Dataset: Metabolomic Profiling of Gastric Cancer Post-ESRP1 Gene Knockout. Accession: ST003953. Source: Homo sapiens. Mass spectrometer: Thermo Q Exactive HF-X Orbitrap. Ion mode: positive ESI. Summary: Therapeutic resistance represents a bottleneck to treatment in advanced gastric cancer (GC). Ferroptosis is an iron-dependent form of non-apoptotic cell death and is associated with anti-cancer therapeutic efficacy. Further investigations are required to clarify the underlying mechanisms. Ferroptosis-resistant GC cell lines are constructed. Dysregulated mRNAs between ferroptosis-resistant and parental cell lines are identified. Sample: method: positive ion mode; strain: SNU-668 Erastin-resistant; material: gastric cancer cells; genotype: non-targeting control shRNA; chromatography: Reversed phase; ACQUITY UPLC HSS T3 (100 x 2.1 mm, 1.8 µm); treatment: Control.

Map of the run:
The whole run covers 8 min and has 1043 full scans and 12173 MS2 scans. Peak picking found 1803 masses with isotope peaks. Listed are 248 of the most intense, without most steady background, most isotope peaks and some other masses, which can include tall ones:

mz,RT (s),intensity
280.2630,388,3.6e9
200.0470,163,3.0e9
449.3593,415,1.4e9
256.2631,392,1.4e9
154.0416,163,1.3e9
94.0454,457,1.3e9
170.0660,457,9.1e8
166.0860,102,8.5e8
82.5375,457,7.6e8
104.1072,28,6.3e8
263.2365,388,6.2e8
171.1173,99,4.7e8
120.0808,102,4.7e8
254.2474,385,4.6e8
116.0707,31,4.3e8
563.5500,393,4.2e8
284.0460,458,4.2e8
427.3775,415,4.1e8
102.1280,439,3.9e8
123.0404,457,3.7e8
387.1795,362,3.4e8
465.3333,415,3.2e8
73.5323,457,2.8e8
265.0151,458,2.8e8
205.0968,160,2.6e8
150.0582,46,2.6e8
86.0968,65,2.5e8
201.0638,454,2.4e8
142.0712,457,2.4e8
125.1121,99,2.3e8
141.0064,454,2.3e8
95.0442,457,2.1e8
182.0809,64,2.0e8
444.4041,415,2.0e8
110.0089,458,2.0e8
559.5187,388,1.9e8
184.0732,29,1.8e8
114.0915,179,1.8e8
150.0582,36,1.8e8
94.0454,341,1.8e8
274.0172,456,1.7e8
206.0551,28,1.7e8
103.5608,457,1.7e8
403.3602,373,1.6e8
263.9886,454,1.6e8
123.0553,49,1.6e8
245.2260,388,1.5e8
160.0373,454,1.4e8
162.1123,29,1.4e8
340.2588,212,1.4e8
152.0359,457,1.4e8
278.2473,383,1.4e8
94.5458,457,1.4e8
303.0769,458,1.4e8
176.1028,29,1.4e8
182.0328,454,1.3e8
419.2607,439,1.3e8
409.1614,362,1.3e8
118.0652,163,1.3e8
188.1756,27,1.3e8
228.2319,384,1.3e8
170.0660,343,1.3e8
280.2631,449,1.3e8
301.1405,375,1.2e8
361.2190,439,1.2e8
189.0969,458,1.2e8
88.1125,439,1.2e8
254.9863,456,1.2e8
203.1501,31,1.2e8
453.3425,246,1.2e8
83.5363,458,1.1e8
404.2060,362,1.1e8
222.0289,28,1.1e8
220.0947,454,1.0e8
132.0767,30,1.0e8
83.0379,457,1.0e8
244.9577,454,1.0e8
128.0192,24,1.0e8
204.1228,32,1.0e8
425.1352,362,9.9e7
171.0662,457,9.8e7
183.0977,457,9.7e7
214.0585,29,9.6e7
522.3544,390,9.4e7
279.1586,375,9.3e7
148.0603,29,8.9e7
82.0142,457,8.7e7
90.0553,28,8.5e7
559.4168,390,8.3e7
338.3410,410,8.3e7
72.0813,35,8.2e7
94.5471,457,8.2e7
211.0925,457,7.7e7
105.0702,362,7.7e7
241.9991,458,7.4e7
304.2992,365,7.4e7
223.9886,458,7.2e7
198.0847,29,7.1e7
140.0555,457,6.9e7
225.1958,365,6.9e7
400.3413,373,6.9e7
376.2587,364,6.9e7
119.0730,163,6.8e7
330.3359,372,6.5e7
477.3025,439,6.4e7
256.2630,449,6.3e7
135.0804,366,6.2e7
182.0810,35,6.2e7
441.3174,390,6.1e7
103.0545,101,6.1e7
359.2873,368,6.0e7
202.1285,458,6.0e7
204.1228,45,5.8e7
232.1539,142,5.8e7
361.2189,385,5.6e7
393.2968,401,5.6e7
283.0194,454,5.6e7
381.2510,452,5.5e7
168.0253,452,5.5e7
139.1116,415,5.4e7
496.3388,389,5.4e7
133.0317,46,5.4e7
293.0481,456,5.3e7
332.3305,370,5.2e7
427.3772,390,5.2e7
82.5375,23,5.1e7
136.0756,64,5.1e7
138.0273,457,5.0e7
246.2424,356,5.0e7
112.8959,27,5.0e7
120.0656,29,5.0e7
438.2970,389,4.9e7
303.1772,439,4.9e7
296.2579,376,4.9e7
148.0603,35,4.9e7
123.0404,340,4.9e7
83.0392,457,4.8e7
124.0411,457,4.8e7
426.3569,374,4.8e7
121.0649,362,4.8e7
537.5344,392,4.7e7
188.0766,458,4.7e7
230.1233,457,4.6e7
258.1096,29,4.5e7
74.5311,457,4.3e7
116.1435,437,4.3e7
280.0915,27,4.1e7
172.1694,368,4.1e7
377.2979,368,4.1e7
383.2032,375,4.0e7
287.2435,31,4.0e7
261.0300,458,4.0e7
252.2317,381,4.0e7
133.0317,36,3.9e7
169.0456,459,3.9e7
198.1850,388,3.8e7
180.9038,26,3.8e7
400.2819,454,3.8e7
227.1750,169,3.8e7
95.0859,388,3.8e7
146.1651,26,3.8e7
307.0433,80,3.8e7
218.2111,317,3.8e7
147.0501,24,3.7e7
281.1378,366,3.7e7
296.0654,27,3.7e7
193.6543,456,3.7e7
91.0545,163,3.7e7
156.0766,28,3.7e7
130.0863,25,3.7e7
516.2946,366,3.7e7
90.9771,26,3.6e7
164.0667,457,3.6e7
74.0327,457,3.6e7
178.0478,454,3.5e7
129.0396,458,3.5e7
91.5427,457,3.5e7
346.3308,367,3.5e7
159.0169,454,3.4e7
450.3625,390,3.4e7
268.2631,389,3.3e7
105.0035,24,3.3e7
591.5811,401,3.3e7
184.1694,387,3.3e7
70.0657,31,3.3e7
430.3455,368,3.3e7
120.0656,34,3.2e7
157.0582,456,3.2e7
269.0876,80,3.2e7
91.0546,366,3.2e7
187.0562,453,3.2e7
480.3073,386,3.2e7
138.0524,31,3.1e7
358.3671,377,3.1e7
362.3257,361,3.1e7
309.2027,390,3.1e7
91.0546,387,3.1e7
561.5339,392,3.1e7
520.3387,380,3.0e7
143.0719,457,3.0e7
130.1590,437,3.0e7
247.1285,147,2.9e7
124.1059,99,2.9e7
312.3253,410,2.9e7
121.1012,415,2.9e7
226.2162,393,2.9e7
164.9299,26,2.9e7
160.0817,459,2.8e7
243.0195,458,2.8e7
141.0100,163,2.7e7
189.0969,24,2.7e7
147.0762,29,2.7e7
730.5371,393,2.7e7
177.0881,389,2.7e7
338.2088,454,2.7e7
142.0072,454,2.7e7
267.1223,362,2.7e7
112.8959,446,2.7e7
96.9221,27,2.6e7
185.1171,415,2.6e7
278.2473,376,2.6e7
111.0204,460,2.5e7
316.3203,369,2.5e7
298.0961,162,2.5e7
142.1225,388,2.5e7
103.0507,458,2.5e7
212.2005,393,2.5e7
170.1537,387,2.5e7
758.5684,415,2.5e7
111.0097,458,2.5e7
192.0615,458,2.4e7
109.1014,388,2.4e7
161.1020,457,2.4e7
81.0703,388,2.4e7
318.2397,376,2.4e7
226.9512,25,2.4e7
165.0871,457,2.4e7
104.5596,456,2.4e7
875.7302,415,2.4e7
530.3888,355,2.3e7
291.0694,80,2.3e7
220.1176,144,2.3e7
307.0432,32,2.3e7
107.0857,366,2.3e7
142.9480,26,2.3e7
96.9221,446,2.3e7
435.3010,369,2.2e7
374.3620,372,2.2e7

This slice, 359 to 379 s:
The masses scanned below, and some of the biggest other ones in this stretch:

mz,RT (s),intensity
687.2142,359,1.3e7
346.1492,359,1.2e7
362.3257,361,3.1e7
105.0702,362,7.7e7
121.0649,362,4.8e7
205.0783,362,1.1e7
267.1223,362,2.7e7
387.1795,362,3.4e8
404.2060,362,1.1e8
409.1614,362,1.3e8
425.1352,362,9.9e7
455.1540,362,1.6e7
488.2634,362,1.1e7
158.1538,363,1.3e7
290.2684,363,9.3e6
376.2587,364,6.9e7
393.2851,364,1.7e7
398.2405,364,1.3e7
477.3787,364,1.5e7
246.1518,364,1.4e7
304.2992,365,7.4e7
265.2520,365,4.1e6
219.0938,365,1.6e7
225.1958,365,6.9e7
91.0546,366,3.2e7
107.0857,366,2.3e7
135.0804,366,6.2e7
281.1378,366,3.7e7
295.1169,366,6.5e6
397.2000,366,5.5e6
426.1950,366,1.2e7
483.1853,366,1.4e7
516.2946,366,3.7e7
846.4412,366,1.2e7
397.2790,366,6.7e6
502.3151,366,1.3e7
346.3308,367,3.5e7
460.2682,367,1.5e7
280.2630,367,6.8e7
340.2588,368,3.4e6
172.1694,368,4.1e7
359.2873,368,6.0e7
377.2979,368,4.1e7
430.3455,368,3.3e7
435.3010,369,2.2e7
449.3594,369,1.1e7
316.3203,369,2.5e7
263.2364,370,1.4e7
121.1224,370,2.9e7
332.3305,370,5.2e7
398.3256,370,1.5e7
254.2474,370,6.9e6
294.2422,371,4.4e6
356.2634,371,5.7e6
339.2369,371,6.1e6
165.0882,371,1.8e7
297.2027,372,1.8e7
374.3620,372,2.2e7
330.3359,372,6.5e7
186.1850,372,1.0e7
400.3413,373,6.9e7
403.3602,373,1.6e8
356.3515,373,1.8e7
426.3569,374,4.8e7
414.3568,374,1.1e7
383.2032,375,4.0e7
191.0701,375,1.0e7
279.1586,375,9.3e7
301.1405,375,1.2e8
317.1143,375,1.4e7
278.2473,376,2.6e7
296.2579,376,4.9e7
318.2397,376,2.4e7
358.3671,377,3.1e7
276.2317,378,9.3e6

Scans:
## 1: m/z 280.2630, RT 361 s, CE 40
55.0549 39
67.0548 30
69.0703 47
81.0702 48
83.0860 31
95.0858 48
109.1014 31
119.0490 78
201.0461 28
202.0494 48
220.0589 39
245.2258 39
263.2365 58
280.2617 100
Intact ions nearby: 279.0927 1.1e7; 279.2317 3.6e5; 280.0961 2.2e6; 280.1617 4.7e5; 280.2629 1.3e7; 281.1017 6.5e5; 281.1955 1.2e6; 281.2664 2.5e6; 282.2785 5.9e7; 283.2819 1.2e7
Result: Composition C18H34NO+; not identified further.
Assigned peaks: m/z 280.2617 precursor; m/z 263.2365 C18H31O+; m/z 245.2258 C18H29+; m/z 109.1014 C8H13+; m/z 95.0858 C7H11+; m/z 83.0860 C6H11+; m/z 81.0702 C6H9+; m/z 69.0703 C5H9+; m/z 67.0548 C5H7+; m/z 55.0549 C4H7+

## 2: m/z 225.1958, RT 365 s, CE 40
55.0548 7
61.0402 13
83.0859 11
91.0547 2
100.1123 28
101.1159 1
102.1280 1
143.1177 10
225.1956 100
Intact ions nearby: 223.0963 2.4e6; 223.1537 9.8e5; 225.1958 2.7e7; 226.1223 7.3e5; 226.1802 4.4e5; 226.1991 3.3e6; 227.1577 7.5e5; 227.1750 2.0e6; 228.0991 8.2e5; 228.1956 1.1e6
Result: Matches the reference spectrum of Dicyclohexylurea. Formula C13H24N2O, ion [M+H]+, structure O=C(NC1CCCCC1)NC1CCCCC1.
Assigned peaks: m/z 225.1956 precursor; m/z 143.1177 C7H15N2O+; m/z 100.1123 C6H14N+; m/z 83.0859 C6H11+; m/z 55.0548 C4H7+

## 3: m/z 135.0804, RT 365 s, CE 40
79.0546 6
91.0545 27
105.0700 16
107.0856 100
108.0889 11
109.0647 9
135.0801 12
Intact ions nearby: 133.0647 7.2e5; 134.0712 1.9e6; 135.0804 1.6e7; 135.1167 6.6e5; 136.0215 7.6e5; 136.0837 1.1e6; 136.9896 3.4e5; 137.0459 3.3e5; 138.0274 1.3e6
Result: Composition C9H11O+; not identified further.
Assigned peaks: m/z 135.0801 precursor; m/z 109.0647 C7H9O+; m/z 107.0856 C8H11+; m/z 105.0700 C8H9+; m/z 91.0545 C7H7+; m/z 79.0546 C6H7+

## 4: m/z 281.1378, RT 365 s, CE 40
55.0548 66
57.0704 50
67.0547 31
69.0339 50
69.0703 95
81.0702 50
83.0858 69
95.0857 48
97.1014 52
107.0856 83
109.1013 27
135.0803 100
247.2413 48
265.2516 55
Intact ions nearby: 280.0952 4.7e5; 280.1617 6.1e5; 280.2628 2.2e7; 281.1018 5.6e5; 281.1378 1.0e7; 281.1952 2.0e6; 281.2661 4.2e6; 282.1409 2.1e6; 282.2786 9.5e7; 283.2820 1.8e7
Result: Composition C15H21O5+; not identified further.
Assigned peaks: m/z 135.0803 C9H11O+; m/z 109.1013 C8H13+; m/z 107.0856 C8H11+; m/z 97.1014 C7H13+; m/z 95.0857 C7H11+; m/z 83.0858 C6H11+; m/z 81.0702 C6H9+; m/z 69.0703 C5H9+; m/z 69.0339 C4H5O+; m/z 67.0547 C5H7+; m/z 57.0704 C4H9+; m/z 55.0548 C4H7+

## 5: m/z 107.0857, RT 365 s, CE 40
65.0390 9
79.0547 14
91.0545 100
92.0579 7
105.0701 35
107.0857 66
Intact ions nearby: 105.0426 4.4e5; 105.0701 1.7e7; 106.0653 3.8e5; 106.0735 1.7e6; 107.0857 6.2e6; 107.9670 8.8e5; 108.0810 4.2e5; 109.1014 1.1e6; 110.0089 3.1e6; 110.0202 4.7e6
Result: Comes out with scan 3, which has this ion among its fragments, so it may be a piece broken off in the ion source. Without that clue: Composition C8H11+; not identified further.
Chance of each structure for C8H12O [M+H-H2O]+: 2,5-dimethylcyclohexa-2,4-dien-1-ol, CC1=CC=C(C)C(O)C1, p=7%; 1,5-dimethylcyclohexa-2,4-dien-1-ol, CC1=CC=CC(C)(O)C1, p=6%; 1,4-dimethylcyclohexa-2,4-dien-1-ol, CC1=CCC(C)(O)C=C1, p=5%; none of these, p=82%
Assigned peaks: m/z 107.0857 precursor; m/z 91.0545 C7H7+; m/z 79.0547 C6H7+; m/z 65.0390 C5H5+

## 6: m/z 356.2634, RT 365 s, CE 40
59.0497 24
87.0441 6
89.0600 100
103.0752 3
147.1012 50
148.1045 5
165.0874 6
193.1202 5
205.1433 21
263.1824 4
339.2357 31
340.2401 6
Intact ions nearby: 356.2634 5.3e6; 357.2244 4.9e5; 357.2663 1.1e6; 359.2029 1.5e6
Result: C16H38NO7+; most likely C16H34O7 as [M+NH4]+. No structure assigned. Likely class: Organooxygen compounds.
Chance of each structure for C16H34O7 [M+NH4]+: CC(O)COC(C)COC(C)COC(C)COCCOCCO, p=11%; CC(CO)OCC(C)OCC(C)OCC(C)OCCOCCO (in silico), p=4%; none of these, p=85%
Assigned peaks: m/z 147.1012 C7H15O3+; m/z 89.0600 C4H9O2+; m/z 87.0441 C4H7O2+; m/z 59.0497 C3H7O+

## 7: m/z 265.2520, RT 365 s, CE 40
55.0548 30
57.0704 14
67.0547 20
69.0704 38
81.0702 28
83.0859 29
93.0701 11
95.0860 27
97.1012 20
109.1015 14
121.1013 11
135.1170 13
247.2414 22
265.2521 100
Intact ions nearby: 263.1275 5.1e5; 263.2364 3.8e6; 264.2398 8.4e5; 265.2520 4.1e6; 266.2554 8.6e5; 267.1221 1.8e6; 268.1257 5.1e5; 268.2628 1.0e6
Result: C18H33O+; most likely C18H34O2 as [M+H-H2O]+. No structure assigned. Likely class: Fatty Acyls.
Assigned peaks: m/z 265.2521 precursor; m/z 247.2414 C18H31+; m/z 135.1170 C10H15+; m/z 121.1013 C9H13+; m/z 109.1015 C8H13+; m/z 97.1012 C7H13+; m/z 95.0860 C7H11+; m/z 93.0701 C7H9+; m/z 83.0859 C6H11+; m/z 81.0702 C6H9+; m/z 69.0704 C5H9+; m/z 67.0547 C5H7+; m/z 57.0704 C4H9+; m/z 55.0548 C4H7+

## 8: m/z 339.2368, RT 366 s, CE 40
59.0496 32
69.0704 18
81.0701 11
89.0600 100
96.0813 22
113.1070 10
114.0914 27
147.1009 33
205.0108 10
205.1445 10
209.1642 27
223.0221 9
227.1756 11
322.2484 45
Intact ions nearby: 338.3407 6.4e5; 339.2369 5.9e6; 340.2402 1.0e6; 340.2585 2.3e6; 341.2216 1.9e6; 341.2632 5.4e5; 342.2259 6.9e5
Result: C16H35O7+; most likely C16H34O7 as [M+H]+. No structure assigned. Likely class: Organooxygen compounds.
Chance of each structure for C16H34O7 [M+H]+: CC(O)COC(C)COC(C)COC(C)COCCOCCO, p=9%; CC(CO)OCC(C)OCC(C)OCC(C)OCCOCCO (in silico), p=3%; none of these, p=88%
Assigned peaks: m/z 205.1445 C10H21O4+; m/z 147.1009 C7H15O3+; m/z 89.0600 C4H9O2+; m/z 81.0701 C6H9+; m/z 69.0704 C5H9+; m/z 59.0496 C3H7O+

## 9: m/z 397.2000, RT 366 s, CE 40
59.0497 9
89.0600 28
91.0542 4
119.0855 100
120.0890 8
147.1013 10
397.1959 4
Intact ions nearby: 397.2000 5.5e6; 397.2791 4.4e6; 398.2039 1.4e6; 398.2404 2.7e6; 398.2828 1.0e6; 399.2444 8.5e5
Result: Composition C24H29O5+; not identified further.
Assigned peaks: m/z 147.1013 C7H15O3+; m/z 119.0855 C9H11+; m/z 59.0497 C3H7O+

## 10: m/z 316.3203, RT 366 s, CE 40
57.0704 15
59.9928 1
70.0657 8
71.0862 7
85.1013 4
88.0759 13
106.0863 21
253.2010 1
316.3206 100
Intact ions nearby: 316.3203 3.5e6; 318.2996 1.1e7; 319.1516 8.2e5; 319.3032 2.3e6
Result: Composition C19H42NO2+; not identified further.
Assigned peaks: m/z 316.3206 precursor; m/z 85.1013 C6H13+; m/z 71.0862 C5H11+; m/z 57.0704 C4H9+

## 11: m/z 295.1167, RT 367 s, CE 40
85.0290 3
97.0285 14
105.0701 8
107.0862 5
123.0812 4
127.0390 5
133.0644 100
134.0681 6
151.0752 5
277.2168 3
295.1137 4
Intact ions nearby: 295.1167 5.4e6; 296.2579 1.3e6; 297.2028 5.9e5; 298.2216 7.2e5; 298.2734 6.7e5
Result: Composition C15H19O6+; not identified further.
Assigned peaks: m/z 151.0752 C9H11O2+; m/z 133.0644 C9H9O+; m/z 127.0390 C6H7O3+; m/z 123.0812 C8H11O+; m/z 107.0862 C8H11+; m/z 105.0701 C8H9+; m/z 97.0285 C5H5O2+

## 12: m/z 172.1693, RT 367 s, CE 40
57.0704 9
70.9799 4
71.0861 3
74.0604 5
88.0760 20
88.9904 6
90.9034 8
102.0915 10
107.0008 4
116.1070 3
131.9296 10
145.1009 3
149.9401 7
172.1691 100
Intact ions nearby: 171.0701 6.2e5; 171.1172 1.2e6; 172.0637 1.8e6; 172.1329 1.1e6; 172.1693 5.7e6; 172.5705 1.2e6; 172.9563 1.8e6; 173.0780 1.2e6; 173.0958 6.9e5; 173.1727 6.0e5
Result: C10H22NO+; most likely C10H21NO as [M+H]+. No structure assigned.
Chance of each structure for C10H21NO [M+H]+: Decanamide, CCCCCCCCCC(N)=O, p=49%; none of these, p=51%
Assigned peaks: m/z 172.1691 precursor; m/z 116.1070 C6H14NO+; m/z 102.0915 C5H12NO+; m/z 88.0760 C4H10NO+; m/z 74.0604 C3H8NO+; m/z 71.0861 C5H11+; m/z 57.0704 C4H9+

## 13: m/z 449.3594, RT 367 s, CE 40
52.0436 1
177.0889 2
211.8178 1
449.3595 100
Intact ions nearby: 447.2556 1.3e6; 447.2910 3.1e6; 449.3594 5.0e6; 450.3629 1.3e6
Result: C26H50NaO4+; most likely C26H50O4 as [M+Na]+. No structure assigned. Likely class: Fatty Acyls. This ion alone may not settle the call.
Assigned peaks: m/z 449.3595 precursor; m/z 177.0889 C9H14NaO2+

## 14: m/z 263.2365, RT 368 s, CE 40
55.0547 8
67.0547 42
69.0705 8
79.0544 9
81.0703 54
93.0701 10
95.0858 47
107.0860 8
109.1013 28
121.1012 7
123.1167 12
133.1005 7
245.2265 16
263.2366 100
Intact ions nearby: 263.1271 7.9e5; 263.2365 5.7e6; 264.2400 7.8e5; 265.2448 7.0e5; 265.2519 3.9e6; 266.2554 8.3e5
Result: Composition C18H31O+; not identified further.
Assigned peaks: m/z 263.2366 precursor; m/z 245.2265 C18H29+; m/z 133.1005 C10H13+; m/z 123.1167 C9H15+; m/z 121.1012 C9H13+; m/z 109.1013 C8H13+; m/z 107.0860 C8H11+; m/z 95.0858 C7H11+; m/z 93.0701 C7H9+; m/z 81.0703 C6H9+; m/z 79.0544 C6H7+; m/z 69.0705 C5H9+; m/z 67.0547 C5H7+; m/z 55.0547 C4H7+

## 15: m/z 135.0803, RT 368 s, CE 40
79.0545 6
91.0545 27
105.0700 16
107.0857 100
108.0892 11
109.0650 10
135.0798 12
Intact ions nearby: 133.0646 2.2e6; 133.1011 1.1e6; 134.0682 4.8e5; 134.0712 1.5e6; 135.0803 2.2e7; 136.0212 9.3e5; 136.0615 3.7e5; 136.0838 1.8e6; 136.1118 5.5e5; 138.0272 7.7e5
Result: Composition C9H11O+; not identified further. Likely class: Benzene and substituted derivatives. Possibly formed in the source.
Assigned peaks: m/z 135.0798 precursor; m/z 109.0650 C7H9O+; m/z 107.0857 C8H11+; m/z 105.0700 C8H9+; m/z 91.0545 C7H7+; m/z 79.0545 C6H7+

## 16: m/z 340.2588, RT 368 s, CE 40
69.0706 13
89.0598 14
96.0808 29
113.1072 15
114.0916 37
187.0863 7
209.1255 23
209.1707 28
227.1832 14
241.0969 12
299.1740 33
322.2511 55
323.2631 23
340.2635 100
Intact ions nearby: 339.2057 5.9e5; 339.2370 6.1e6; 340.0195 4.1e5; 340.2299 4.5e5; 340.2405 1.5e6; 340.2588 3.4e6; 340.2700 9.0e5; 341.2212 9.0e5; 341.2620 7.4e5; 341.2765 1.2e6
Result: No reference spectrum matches. No confident formula. Fragments with one fitting formula: 114.0916 C6H12NO+, 113.1072 C6H13N2+, 96.0808 C6H10N+, 89.0598 C4H9O2+. Possible markers: 89.0598 (polyethylene glycol unit).

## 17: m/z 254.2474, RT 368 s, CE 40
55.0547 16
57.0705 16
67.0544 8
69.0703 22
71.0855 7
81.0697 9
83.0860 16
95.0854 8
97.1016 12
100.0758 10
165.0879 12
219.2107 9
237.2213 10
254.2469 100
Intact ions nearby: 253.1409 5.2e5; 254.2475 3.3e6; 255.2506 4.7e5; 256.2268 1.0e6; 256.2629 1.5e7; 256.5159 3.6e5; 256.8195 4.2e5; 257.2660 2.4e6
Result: Composition C16H32NO+; not identified further. Likely class: Fatty Acyls. Possibly formed in the source.
Assigned peaks: m/z 254.2469 precursor; m/z 237.2213 C16H29O+; m/z 219.2107 C16H27+; m/z 100.0758 C5H10NO+; m/z 97.1016 C7H13+; m/z 95.0854 C7H11+; m/z 83.0860 C6H11+; m/z 81.0697 C6H9+; m/z 71.0855 C5H11+; m/z 69.0703 C5H9+; m/z 67.0544 C5H7+; m/z 57.0705 C4H9+; m/z 55.0547 C4H7+

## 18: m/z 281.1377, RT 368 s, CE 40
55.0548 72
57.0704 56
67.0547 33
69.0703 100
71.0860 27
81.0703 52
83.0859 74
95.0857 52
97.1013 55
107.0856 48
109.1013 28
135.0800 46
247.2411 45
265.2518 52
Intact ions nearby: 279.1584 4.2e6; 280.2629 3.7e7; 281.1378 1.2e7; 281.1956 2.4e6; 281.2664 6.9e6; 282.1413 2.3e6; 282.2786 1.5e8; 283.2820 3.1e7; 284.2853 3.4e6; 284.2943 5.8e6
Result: Composition C15H21O5+; not identified further.
Assigned peaks: m/z 135.0800 C9H11O+; m/z 109.1013 C8H13+; m/z 107.0856 C8H11+; m/z 97.1013 C7H13+; m/z 95.0857 C7H11+; m/z 83.0859 C6H11+; m/z 81.0703 C6H9+; m/z 71.0860 C5H11+; m/z 69.0703 C5H9+; m/z 67.0547 C5H7+; m/z 57.0704 C4H9+; m/z 55.0548 C4H7+

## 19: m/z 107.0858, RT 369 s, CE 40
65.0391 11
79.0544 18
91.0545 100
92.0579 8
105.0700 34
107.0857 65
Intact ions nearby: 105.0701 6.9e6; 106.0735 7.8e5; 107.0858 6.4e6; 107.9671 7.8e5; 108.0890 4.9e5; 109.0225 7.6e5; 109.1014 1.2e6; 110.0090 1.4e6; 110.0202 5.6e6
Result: Appears at about the same time as scan 3, whose fragments include this mass, so it may be a piece broken off in the ion source. Without that clue: Composition C8H11+; not identified further.
Chance of each structure for C8H12O [M+H-H2O]+: 2,5-dimethylcyclohexa-2,4-dien-1-ol, CC1=CC=C(C)C(O)C1, p=7%; 1,5-dimethylcyclohexa-2,4-dien-1-ol, CC1=CC=CC(C)(O)C1, p=6%; 1,4-dimethylcyclohexa-2,4-dien-1-ol, CC1=CCC(C)(O)C=C1, p=5%; none of these, p=82%
Assigned peaks: m/z 107.0857 precursor; m/z 91.0545 C7H7+; m/z 79.0544 C6H7+; m/z 65.0391 C5H5+

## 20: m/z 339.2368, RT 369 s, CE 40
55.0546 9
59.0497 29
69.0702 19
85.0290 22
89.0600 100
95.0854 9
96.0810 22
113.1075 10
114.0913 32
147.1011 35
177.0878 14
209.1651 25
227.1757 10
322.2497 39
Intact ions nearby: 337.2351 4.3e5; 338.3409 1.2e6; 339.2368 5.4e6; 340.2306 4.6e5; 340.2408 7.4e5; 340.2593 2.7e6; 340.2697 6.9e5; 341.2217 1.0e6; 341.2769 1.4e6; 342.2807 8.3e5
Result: C16H35O7+; most likely C16H34O7 as [M+H]+. No structure assigned. Likely class: Organooxygen compounds.
Chance of each structure for C16H34O7 [M+H]+: CC(O)COC(C)COC(C)COC(C)COCCOCCO, p=9%; CC(CO)OCC(C)OCC(C)OCC(C)OCCOCCO (in silico), p=3%; none of these, p=88%
Assigned peaks: m/z 147.1011 C7H15O3+; m/z 95.0854 C7H11+; m/z 89.0600 C4H9O2+; m/z 85.0290 C4H5O2+; m/z 69.0702 C5H9+; m/z 59.0497 C3H7O+; m/z 55.0546 C4H7+

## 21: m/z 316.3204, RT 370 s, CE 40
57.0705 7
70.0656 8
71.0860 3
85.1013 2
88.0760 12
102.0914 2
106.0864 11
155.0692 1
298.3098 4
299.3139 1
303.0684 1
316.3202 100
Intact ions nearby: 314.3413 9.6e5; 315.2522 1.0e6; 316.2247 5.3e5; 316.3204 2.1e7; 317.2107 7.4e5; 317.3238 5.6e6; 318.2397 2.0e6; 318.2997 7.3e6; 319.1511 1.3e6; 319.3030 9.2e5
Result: Composition C19H42NO2+; not identified further.
Assigned peaks: m/z 316.3202 precursor; m/z 298.3098 C19H40NO+; m/z 85.1013 C6H13+; m/z 71.0860 C5H11+; m/z 57.0705 C4H9+

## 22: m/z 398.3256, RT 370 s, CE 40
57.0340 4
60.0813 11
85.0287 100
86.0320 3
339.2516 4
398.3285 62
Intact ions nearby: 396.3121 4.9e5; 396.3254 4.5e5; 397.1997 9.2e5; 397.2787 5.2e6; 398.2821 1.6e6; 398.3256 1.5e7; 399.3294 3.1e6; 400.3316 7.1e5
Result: acylcarnitine; CAR 16:1; C23H43NO4; [M+H]+.
Assigned peaks: m/z 398.3285 precursor; m/z 85.0287 C4H5O2+; m/z 60.0813 C3H10N+

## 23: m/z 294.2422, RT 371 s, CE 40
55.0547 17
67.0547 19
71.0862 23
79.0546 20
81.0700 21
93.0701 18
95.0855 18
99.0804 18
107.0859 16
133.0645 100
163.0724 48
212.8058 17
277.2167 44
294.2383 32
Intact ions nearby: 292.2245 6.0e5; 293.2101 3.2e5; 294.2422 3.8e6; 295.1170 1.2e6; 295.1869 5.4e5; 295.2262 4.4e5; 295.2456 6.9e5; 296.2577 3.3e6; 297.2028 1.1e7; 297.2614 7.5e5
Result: Composition C18H32NO2+; not identified further.
Assigned peaks: m/z 277.2167 C18H29O2+; m/z 133.0645 C9H9O+; m/z 107.0859 C8H11+; m/z 99.0804 C6H11O+; m/z 95.0855 C7H11+; m/z 93.0701 C7H9+; m/z 81.0700 C6H9+; m/z 79.0546 C6H7+; m/z 71.0862 C5H11+; m/z 67.0547 C5H7+; m/z 55.0547 C4H7+

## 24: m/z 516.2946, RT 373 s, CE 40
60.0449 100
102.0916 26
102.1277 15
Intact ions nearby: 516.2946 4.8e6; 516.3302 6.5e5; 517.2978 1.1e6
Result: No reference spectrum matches. Candidate ion formulas, none certain: C29H42NO7+, score 0.86. Assuming C29H42NO7+: fragment formulas: 102.1277 C6H16N+, 102.0916 C5H12NO+, 60.0449 C2H6NO+.

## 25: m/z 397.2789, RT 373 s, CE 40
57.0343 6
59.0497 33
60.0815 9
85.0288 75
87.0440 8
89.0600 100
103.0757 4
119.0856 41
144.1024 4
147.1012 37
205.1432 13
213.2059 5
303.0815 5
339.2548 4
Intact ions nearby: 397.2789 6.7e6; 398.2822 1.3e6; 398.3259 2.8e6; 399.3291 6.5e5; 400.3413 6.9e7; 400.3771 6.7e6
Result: Tentative composition C19H41O8+.
Chance of each structure for C19H40O8 [M+H]+: CC(CO)OCC(C)OCC(C)OCC(C)OCC(C)OCCOCCO (in silico), p=7%; COCC(O)COC(C)COC(C)COC(C)COC(C)COC(C)CO, p=5%; none of these, p=88%
Assigned peaks: m/z 205.1432 C10H21O4+; m/z 147.1012 C7H15O3+; m/z 119.0856 C9H11+; m/z 103.0757 C5H11O2+; m/z 89.0600 C4H9O2+; m/z 87.0440 C4H7O2+; m/z 85.0288 C4H5O2+; m/z 59.0497 C3H7O+; m/z 57.0343 C3H5O+

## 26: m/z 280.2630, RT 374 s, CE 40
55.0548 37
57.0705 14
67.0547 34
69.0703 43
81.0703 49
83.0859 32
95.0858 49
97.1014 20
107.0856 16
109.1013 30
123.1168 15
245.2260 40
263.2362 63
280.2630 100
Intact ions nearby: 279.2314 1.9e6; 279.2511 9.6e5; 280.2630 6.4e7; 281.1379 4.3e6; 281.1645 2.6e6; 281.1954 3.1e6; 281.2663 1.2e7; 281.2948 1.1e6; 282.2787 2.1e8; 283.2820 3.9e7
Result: A weak lead: FA 18:2 amide, C18H33NO, [M+H]+.
Assigned peaks: m/z 280.2630 precursor; m/z 263.2362 C18H31O+; m/z 245.2260 C18H29+; m/z 123.1168 C9H15+; m/z 109.1013 C8H13+; m/z 107.0856 C8H11+; m/z 97.1014 C7H13+; m/z 95.0858 C7H11+; m/z 83.0859 C6H11+; m/z 81.0703 C6H9+; m/z 69.0703 C5H9+; m/z 67.0547 C5H7+; m/z 57.0705 C4H9+; m/z 55.0548 C4H7+

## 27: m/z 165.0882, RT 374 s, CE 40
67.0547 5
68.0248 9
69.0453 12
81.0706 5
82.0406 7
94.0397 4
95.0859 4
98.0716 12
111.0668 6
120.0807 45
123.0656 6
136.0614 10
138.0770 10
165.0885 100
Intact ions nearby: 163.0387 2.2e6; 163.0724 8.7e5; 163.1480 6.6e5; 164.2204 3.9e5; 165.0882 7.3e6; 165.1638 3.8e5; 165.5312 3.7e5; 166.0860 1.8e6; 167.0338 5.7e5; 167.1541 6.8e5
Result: Tentative composition C6H9N6+. This spectrum alone may not be enough to confirm it.
Assigned peaks: m/z 165.0885 precursor; m/z 138.0770 C5H8N5+; m/z 136.0614 C5H6N5+; m/z 123.0656 C5H7N4+; m/z 111.0668 C4H7N4+; m/z 98.0716 C4H8N3+; m/z 94.0397 C4H4N3+; m/z 82.0406 C3H4N3+; m/z 69.0453 C3H5N2+

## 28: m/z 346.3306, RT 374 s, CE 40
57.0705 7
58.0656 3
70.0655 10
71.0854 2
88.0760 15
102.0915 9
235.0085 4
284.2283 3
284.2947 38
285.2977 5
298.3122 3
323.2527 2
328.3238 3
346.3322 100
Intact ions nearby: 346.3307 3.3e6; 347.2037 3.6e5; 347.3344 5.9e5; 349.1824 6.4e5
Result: Tentatively 2-[2-(2-hydroxyethoxy)ethyl-tetradecylamino]ethanol, CCCCCCCCCCCCCCN(CCO)CCOCCO or a related isomer (C20H43NO3, [M+H]+).
Assigned peaks: m/z 346.3322 precursor; m/z 284.2947 C18H38NO+; m/z 102.0915 C5H12NO+; m/z 88.0760 C4H10NO+; m/z 71.0854 C5H11+; m/z 70.0655 C4H8N+; m/z 58.0656 C3H8N+; m/z 57.0705 C4H9+

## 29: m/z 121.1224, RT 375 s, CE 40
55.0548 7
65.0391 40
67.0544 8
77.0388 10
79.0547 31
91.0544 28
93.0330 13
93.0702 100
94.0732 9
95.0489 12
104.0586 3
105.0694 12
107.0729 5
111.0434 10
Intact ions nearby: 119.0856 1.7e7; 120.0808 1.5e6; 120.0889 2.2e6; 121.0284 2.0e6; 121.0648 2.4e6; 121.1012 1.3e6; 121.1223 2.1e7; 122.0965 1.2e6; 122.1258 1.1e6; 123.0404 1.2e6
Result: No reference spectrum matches. No confident formula.

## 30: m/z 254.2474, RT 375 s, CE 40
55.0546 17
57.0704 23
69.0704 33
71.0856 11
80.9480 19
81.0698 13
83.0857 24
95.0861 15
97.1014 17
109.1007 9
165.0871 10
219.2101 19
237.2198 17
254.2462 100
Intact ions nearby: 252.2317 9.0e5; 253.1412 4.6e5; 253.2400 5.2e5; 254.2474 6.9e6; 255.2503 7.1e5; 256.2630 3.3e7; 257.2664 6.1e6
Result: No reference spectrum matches. Candidate ion formulas, none certain: C16H32NO+, score 0.90. Assuming C16H32NO+: fragment formulas: 219.2101 C16H27+, 109.1007 C8H13+, 97.1014 C7H13+, 95.0861 C7H11+, 83.0857 C6H11+, 81.0698 C6H9+, 71.0856 C5H11+, 69.0704 C5H9+, 57.0704 C4H9+, 55.0546 C4H7+. Mass differences fit H2O + NH3 to 219.2101.

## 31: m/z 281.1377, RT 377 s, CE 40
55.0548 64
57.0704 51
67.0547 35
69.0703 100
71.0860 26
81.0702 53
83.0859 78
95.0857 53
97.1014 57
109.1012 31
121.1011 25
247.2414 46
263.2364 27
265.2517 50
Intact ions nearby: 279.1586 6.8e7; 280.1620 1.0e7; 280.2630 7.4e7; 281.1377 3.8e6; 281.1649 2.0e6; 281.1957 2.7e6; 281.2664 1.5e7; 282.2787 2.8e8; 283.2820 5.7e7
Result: Composition C15H21O5+; not identified further. Possibly formed in the source.
Assigned peaks: m/z 121.1011 C9H13+; m/z 109.1012 C8H13+; m/z 97.1014 C7H13+; m/z 95.0857 C7H11+; m/z 83.0859 C6H11+; m/z 81.0702 C6H9+; m/z 71.0860 C5H11+; m/z 69.0703 C5H9+; m/z 67.0547 C5H7+; m/z 57.0704 C4H9+; m/z 55.0548 C4H7+

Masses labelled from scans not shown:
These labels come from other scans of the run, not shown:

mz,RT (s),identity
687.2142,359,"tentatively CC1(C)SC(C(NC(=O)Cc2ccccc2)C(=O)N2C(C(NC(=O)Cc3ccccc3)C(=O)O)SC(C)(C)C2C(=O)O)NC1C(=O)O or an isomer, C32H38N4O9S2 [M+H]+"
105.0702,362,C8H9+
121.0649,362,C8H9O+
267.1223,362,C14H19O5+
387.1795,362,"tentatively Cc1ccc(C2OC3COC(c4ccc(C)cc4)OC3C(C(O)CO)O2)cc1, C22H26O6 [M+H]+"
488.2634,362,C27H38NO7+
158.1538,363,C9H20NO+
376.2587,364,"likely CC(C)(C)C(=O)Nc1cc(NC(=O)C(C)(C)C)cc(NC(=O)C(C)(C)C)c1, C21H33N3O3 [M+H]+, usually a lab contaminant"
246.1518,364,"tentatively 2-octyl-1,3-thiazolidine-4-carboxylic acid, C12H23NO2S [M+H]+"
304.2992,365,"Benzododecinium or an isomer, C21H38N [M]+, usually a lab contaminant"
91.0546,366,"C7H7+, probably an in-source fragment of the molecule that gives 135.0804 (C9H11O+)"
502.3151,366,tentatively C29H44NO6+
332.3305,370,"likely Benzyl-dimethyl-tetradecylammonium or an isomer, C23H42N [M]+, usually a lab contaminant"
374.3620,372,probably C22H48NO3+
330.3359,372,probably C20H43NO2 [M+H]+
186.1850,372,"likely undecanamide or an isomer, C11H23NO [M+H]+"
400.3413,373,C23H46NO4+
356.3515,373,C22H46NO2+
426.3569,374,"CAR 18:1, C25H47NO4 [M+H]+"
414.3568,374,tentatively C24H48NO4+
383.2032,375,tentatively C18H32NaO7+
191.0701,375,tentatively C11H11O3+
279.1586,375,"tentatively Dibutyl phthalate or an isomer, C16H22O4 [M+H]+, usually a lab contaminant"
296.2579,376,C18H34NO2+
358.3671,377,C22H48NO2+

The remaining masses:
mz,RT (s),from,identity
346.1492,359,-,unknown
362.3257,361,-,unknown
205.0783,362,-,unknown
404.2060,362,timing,probably [M+NH4]+ of the molecule that gives 387.1795 (C22H26O6)
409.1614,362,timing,probably [M+Na]+ of the molecule that gives 387.1795 (C22H26O6)
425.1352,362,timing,probably [M+K]+ of the molecule that gives 387.1795 (C22H26O6)
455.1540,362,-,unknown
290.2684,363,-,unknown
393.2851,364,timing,"probably [M+NH4]+ of the molecule that gives 376.2587 (C21H33N3O3), usually a lab contaminant"
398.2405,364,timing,"probably [M+Na]+ of the molecule that gives 376.2587 (C21H33N3O3), usually a lab contaminant"
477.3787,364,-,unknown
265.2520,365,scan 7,probably C18H34O2 [M+H-H2O]+
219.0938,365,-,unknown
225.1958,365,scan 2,"putatively Dicyclohexylurea, C13H24N2O [M+H]+, usually a lab contaminant"
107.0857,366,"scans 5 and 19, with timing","C8H11+, probably an in-source fragment of the molecule that gives 135.0804 (C9H11O+)"
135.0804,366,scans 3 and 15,C9H11O+
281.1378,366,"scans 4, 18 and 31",C15H21O5+
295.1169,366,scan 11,C15H19O6+
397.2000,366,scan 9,C24H29O5+
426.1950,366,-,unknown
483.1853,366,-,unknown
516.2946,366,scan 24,unknown
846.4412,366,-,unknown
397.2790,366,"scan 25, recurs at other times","tentatively C19H41O8+ (perhaps background, or a peak's tail)"
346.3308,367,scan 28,"tentatively 2-[2-(2-hydroxyethoxy)ethyl-tetradecylamino]ethanol or an isomer, C20H43NO3 [M+H]+, usually a lab contaminant"
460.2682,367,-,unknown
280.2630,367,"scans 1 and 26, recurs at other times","tentatively FA 18:2 amide, C18H33NO [M+H]+ (perhaps background, or a peak's tail)"
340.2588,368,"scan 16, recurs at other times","unknown (perhaps background, or a peak's tail)"
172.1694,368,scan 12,probably C10H21NO [M+H]+
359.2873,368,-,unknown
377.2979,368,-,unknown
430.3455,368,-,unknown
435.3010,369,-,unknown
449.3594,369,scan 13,probably C26H50O4 [M+Na]+
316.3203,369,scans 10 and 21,C19H42NO2+
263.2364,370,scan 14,C18H31O+
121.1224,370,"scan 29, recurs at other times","unknown (perhaps background, or a peak's tail)"
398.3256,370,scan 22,"CAR 16:1, C23H43NO4 [M+H]+"
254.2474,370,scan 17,C16H32NO+
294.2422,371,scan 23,C18H32NO2+
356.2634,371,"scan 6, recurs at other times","probably C16H34O7 [M+NH4]+ (perhaps background, or a peak's tail)"
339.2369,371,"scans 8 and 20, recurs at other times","probably C16H34O7 [M+H]+ (perhaps background, or a peak's tail)"
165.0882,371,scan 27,tentatively C6H9N6+
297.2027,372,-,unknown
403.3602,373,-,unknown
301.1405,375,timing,"probably [M+Na]+ of the molecule that gives 279.1586 (tentatively Dibutyl phthalate or an isomer), usually a lab contaminant"
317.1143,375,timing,"probably [M+K]+ of the molecule that gives 279.1586 (tentatively Dibutyl phthalate or an isomer), usually a lab contaminant"
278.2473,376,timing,probably [M+H-H2O]+ of the molecule that gives 296.2579 (C18H33NO2)
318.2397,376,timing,probably [M+Na]+ of the molecule that gives 296.2579 (C18H33NO2)
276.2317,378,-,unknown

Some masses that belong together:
- At 362 s, 4 masses probably come from one molecule, tentatively Cc1ccc(C2OC3COC(c4ccc(C)cc4)OC3C(C(O)CO)O2)cc1 (C22H26O6): 387.1795 [M+H]+, 409.1614 [M+Na]+, 404.2060 [M+NH4]+ and 425.1352 [M+K]+.
- At 364 s, 3 masses probably come from one molecule, likely CC(C)(C)C(=O)Nc1cc(NC(=O)C(C)(C)C)cc(NC(=O)C(C)(C)C)c1 (C21H33N3O3), usually a lab contaminant: 376.2587 [M+H]+, 398.2405 [M+Na]+ and 393.2851 [M+NH4]+.
- At 375 s, 3 masses probably come from one molecule, tentatively Dibutyl phthalate or an isomer (C16H22O4), usually a lab contaminant: 279.1586 [M+H]+, 301.1405 [M+Na]+ and 317.1143 [M+K]+.
- At 376 s, 3 masses probably come from one molecule, C18H33NO2: 296.2579 [M+H]+, 318.2397 [M+Na]+ and 278.2473 [M+H-H2O]+.